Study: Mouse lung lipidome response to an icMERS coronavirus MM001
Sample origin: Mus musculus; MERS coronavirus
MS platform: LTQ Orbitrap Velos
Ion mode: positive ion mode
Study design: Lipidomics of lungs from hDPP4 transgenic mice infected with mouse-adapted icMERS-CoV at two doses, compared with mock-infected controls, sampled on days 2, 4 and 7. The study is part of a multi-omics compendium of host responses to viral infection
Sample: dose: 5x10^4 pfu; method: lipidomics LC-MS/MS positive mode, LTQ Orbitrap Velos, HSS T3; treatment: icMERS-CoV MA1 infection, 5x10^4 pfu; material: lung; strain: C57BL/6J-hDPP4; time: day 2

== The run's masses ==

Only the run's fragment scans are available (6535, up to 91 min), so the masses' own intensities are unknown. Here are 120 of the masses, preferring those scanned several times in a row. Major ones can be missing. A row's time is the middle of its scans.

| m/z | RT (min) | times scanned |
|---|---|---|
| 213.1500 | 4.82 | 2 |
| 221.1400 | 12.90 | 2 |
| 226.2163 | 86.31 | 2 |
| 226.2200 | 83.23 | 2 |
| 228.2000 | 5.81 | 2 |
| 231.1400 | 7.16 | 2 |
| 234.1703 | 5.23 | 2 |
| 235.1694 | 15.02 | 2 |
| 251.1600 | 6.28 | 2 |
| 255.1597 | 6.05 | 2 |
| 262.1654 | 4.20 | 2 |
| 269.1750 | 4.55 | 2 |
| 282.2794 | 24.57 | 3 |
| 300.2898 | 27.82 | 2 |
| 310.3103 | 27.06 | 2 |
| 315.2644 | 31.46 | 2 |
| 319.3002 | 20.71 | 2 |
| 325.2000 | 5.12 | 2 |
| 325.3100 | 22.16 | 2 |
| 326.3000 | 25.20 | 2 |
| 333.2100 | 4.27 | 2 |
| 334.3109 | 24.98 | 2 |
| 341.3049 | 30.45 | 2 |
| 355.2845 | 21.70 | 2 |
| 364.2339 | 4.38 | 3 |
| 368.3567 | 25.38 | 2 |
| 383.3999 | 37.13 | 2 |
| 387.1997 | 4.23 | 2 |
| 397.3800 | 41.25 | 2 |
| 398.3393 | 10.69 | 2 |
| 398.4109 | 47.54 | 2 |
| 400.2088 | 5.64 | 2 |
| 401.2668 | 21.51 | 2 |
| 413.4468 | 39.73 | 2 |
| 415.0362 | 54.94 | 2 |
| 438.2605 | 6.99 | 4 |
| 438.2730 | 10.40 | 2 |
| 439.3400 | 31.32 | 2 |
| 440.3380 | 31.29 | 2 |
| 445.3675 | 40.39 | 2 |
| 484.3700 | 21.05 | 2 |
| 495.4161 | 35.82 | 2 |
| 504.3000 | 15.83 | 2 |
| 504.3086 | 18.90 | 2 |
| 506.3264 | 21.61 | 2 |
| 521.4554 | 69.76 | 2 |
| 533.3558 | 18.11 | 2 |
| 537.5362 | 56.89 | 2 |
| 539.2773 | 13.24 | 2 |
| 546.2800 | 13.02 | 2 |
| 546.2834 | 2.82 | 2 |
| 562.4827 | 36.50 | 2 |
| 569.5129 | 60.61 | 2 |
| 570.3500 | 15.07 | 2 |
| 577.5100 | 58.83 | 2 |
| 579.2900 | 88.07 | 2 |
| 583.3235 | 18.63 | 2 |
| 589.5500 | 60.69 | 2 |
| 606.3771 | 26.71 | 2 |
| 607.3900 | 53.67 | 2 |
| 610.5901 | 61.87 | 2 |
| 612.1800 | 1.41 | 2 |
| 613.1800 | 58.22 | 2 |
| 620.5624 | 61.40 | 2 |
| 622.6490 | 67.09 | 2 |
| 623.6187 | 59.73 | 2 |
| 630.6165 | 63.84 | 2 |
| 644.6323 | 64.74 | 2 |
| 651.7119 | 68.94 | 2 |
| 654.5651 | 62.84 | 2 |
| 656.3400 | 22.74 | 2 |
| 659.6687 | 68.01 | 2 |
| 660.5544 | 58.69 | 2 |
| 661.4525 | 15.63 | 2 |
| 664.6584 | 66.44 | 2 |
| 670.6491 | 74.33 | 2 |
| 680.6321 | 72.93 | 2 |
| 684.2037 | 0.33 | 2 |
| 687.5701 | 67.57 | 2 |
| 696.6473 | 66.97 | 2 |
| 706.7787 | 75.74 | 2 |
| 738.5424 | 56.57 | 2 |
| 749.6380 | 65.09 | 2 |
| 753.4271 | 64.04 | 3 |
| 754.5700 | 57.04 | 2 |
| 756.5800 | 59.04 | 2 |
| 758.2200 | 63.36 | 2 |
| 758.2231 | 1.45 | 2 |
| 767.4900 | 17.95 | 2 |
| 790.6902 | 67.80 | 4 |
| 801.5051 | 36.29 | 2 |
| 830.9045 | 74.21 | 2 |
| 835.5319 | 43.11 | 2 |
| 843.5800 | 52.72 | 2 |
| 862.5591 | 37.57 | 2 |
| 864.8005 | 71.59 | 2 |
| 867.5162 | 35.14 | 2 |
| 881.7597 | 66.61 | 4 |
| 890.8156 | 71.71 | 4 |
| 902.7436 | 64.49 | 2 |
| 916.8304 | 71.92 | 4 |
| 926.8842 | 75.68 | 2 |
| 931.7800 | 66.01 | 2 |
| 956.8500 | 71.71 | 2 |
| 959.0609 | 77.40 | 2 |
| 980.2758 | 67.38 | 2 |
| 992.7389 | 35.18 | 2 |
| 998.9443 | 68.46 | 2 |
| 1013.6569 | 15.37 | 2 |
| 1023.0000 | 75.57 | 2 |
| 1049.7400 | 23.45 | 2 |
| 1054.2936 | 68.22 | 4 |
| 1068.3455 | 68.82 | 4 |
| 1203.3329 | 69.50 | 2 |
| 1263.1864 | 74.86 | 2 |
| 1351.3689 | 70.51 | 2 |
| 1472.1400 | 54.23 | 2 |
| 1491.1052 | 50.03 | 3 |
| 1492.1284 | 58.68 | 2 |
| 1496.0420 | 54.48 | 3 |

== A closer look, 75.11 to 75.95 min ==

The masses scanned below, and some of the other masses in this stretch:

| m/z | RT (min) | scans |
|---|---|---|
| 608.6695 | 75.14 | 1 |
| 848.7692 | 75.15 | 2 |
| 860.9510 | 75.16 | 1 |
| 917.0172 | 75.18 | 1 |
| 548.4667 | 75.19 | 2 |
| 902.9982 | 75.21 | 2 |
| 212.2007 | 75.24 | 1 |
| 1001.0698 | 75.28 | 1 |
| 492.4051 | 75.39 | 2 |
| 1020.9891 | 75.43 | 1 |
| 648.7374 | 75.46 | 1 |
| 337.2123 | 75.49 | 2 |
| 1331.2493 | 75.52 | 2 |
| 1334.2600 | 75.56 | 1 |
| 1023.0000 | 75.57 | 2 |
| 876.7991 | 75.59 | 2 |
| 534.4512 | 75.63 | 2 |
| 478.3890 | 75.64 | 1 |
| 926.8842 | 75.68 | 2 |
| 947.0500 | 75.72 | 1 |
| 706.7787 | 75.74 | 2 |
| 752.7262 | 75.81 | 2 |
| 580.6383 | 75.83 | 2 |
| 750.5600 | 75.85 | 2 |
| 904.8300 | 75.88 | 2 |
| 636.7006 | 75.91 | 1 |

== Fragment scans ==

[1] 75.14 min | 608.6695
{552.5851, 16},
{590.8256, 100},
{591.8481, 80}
Ion formula probably C41H86NO+.

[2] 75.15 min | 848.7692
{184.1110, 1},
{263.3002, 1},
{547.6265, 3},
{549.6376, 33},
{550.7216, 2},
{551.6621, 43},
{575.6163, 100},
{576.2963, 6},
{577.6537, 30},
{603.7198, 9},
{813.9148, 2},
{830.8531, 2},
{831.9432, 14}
Ion formula probably C53H102NO6+. Estimated probability 0.74.
Peak formulas, by exact mass: 549.6376 C39H81+ | 575.6163 C40H79O+

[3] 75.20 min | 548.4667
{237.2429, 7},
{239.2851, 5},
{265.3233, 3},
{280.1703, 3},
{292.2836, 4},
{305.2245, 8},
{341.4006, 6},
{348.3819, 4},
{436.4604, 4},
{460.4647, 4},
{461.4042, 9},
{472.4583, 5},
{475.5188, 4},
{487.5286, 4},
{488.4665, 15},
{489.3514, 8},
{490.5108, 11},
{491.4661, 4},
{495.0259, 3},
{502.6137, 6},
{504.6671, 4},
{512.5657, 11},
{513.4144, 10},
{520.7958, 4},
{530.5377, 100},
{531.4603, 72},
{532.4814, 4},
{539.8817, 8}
Ion formula probably C34H62NO4+.

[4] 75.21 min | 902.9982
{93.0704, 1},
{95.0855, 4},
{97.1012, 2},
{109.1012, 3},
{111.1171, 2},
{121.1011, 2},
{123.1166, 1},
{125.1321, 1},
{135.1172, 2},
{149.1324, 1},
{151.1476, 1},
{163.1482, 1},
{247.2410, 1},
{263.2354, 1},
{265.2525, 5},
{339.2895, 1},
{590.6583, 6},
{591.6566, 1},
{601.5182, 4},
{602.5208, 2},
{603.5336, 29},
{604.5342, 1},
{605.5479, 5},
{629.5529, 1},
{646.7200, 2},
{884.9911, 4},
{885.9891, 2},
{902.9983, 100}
Precursor loses H2O to 884.9911. Small ions: 135.1172 C10H15+, 121.1011 C9H13+, 111.1171 C8H15+, 109.1012 C8H13+, 97.1012 C7H13+, 95.0855 C7H11+. No confident formula. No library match.

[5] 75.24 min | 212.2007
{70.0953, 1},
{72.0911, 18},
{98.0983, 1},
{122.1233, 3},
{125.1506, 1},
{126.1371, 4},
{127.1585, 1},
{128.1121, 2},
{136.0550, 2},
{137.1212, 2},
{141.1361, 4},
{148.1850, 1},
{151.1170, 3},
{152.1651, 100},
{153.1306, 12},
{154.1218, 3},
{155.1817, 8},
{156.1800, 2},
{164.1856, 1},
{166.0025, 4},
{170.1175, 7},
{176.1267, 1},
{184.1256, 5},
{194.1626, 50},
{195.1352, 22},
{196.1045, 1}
Ion formula probably C13H26NO+. Much of the strong signal is not assigned to this ion.

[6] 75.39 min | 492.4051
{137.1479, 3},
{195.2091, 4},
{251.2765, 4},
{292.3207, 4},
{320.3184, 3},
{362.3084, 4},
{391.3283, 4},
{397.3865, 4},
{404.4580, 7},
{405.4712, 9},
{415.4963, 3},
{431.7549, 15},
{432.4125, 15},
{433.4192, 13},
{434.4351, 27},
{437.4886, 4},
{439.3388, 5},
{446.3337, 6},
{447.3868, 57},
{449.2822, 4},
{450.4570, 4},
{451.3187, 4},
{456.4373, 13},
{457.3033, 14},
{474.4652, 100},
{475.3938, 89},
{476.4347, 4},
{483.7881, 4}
Ion formula probably C30H54NO4+. A better scan would help confirm this.

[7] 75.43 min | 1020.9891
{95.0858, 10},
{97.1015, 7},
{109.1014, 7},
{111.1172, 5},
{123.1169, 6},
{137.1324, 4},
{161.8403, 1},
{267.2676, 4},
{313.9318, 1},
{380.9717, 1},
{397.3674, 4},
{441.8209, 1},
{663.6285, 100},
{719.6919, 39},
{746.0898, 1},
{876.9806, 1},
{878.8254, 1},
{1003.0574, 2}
Level 3: TG 62:0 | C65H126O6 | [M+NH4]+.
Peak formulas, by exact mass: 95.0858 C7H11+ | 97.1015 C7H13+ | 109.1014 C8H13+ | 111.1172 C8H15+ | 123.1169 C9H15+ | 137.1324 C10H17+ | 267.2676 C18H35O+ | 663.6285 C43H83O4+ | 719.6919 C47H91O4+

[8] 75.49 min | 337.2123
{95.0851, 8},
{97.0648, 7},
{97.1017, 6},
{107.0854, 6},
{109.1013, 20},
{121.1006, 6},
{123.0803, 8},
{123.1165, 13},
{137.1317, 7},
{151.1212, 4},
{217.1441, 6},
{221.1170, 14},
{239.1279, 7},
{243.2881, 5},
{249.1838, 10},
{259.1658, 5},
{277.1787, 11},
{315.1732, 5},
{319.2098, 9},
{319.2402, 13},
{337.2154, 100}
Precursor loses C6H6 to 259.1658. Small ions: 109.1013 C8H13+, 107.0854 C8H11+, 97.1017 C7H13+. No confident formula. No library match.

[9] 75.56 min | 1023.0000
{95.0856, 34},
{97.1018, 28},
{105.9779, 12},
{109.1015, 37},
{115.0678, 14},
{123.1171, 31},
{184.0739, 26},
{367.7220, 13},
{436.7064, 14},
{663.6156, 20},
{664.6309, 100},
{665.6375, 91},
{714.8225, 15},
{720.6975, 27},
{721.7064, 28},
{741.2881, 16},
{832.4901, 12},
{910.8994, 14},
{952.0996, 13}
Small ions: 123.1171 C9H15+, 109.1015 C8H13+, 97.1018 C7H13+, 95.0856 C7H11+. No confident formula. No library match.

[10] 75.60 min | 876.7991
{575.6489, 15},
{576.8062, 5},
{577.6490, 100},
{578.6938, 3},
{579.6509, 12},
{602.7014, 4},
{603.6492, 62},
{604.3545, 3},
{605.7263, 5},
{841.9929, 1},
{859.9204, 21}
Composition C55H106NO6+; not identified further. Estimated probability 0.98. Likely class: Glycerolipids. A better scan would help confirm this.
Peak formulas, by exact mass: 575.6489 C41H83+ | 603.6492 C42H83O+

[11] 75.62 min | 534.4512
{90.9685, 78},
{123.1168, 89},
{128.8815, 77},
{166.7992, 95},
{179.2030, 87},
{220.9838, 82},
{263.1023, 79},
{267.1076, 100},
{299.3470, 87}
Ion formula probably C33H60NO4+. A better scan would help confirm this.

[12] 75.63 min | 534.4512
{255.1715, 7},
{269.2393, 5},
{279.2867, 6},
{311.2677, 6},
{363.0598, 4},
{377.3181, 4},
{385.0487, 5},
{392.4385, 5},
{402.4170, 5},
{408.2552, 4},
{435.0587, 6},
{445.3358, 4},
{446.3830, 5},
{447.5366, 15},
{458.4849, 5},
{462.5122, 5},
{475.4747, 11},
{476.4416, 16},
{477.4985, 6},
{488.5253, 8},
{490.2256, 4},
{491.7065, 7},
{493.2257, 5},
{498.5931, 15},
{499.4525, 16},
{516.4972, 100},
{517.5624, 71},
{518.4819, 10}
Ion formula probably C33H60NO4+. A better scan would help confirm this.

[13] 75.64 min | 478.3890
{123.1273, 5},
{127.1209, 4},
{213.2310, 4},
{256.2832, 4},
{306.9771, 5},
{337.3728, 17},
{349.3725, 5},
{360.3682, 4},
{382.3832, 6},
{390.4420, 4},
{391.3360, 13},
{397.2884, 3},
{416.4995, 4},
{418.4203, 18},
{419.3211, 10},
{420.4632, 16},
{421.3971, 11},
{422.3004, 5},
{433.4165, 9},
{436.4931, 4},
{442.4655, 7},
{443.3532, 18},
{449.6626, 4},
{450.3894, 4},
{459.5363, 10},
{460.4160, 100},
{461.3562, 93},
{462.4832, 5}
Precursor loses H2O + NH3 to 443.3532, C2H8NO4P to 337.3728. No confident formula. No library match.

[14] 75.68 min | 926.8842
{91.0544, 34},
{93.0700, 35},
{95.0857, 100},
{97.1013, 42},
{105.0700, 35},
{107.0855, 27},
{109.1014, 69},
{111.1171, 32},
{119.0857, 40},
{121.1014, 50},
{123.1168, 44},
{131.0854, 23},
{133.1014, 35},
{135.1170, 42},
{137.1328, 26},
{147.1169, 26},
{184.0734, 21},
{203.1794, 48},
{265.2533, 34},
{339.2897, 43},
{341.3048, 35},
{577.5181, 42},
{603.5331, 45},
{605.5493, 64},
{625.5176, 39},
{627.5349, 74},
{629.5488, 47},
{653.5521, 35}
Small ions: 147.1169 C11H15+, 137.1328 C10H17+, 135.1170 C10H15+, 133.1014 C10H13+, 131.0854 C10H11+, 123.1168 C9H15+, 121.1014 C9H13+, 119.0857 C9H11+, 111.1171 C8H15+, 109.1014 C8H13+, 107.0855 C8H11+, 105.0700 C8H9+, 97.1013 C7H13+, 95.0857 C7H11+, 93.0700 C7H9+, 91.0544 C7H7+. Often a marker: 91.0544 (benzyl or tropylium); isomers are possible. No confident formula. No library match.

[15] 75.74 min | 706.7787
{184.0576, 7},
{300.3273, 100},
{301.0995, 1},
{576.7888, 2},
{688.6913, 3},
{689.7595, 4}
Formula candidates: C48H100NO+ 0.59. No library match.

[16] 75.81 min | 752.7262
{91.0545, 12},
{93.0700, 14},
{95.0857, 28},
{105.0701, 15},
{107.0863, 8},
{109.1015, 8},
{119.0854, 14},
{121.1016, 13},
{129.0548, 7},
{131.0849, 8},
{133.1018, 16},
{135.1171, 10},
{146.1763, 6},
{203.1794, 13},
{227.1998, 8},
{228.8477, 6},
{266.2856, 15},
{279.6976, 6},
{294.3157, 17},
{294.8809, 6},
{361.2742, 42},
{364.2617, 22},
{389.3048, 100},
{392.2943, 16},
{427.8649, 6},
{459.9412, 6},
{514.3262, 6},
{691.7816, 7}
Ion formula probably C51H94NO2+.

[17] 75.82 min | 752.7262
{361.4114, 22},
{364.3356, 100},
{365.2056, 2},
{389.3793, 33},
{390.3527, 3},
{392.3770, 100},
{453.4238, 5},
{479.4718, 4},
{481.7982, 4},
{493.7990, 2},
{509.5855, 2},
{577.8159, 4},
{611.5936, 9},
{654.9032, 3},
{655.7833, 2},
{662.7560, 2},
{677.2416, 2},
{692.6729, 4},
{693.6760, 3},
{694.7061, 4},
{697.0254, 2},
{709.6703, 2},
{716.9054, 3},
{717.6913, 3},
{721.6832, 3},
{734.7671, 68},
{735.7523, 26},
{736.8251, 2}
Ion formula probably C51H94NO2+.

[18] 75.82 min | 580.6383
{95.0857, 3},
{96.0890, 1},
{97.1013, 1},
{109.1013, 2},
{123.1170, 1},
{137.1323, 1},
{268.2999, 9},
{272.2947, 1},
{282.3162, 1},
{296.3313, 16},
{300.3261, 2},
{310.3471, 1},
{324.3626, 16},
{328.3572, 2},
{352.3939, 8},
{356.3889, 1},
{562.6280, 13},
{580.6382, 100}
Likely formula C39H81NO ([M+H]+, ion C39H82NO+). Estimated probability 0.89.
Peak formulas, by exact mass: 95.0857 C7H11+ | 97.1013 C7H13+ | 109.1013 C8H13+ | 123.1170 C9H15+ | 268.2999 C18H38N+ | 272.2947 C17H38NO+ | 296.3313 C20H42N+ | 300.3261 C19H42NO+ | 310.3471 C21H44N+ | 324.3626 C22H46N+ | 328.3572 C21H46NO+ | 352.3939 C24H50N+ | 356.3889 C23H50NO+ | 562.6280 C39H80N+ (H2O lost) | 580.6382 C39H82NO+ (precursor)

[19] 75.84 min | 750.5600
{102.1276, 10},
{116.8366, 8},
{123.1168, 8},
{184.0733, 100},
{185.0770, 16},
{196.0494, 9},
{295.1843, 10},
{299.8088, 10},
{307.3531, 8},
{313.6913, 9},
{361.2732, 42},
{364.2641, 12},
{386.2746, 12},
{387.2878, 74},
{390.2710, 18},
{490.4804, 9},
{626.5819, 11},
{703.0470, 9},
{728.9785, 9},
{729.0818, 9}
Small ions: 123.1168 C9H15+, 102.1276 C6H16N+. No confident formula. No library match.

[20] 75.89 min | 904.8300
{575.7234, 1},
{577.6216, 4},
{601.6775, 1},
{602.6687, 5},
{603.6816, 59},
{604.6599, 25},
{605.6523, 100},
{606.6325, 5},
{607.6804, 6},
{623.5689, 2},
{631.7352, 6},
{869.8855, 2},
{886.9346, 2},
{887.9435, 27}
Ion formula probably C57H110NO6+. Estimated probability 0.75.
Peak formulas, by exact mass: 603.6816 C43H87+ | 607.6804 C42H87O+

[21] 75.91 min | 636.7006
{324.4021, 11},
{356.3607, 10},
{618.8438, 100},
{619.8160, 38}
Ion formula probably C43H90NO+.

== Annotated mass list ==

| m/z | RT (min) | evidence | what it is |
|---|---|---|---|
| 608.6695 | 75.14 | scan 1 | tentatively C41H86NO+ |
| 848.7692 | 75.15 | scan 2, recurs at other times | tentatively C53H102NO6+ (perhaps background, or a peak's tail) |
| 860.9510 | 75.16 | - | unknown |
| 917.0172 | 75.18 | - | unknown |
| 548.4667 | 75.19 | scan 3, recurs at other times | tentatively C34H62NO4+ (perhaps background, or a peak's tail) |
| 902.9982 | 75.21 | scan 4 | unknown |
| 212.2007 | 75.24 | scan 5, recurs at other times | tentatively C13H26NO+ (the spectrum may be mixed) (perhaps background, or a peak's tail) |
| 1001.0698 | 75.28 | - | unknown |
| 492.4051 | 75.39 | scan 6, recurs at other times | tentatively C30H54NO4+ (perhaps background, or a peak's tail) |
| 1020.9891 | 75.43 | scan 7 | TG 62:0, C65H126O6 [M+NH4]+ |
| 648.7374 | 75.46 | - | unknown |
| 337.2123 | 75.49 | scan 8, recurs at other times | unknown (perhaps background, or a peak's tail) |
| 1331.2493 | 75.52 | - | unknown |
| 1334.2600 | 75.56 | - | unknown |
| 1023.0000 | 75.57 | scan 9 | unknown |
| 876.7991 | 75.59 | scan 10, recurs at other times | probably C55H106NO6+ (perhaps background, or a peak's tail) |
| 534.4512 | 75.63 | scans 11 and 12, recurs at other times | tentatively C33H60NO4+ (perhaps background, or a peak's tail) |
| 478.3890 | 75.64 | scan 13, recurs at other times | unknown (perhaps background, or a peak's tail) |
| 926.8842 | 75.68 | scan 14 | unknown |
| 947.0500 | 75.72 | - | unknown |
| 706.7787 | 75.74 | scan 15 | unknown |
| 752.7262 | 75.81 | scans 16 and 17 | tentatively C51H94NO2+ |
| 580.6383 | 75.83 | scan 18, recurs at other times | probably C39H81NO [M+H]+ (perhaps background, or a peak's tail) |
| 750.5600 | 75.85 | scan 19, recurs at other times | unknown (perhaps background, or a peak's tail) |
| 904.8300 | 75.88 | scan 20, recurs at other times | tentatively C57H110NO6+ (perhaps background, or a peak's tail) |
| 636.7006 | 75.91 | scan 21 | tentatively C43H90NO+ |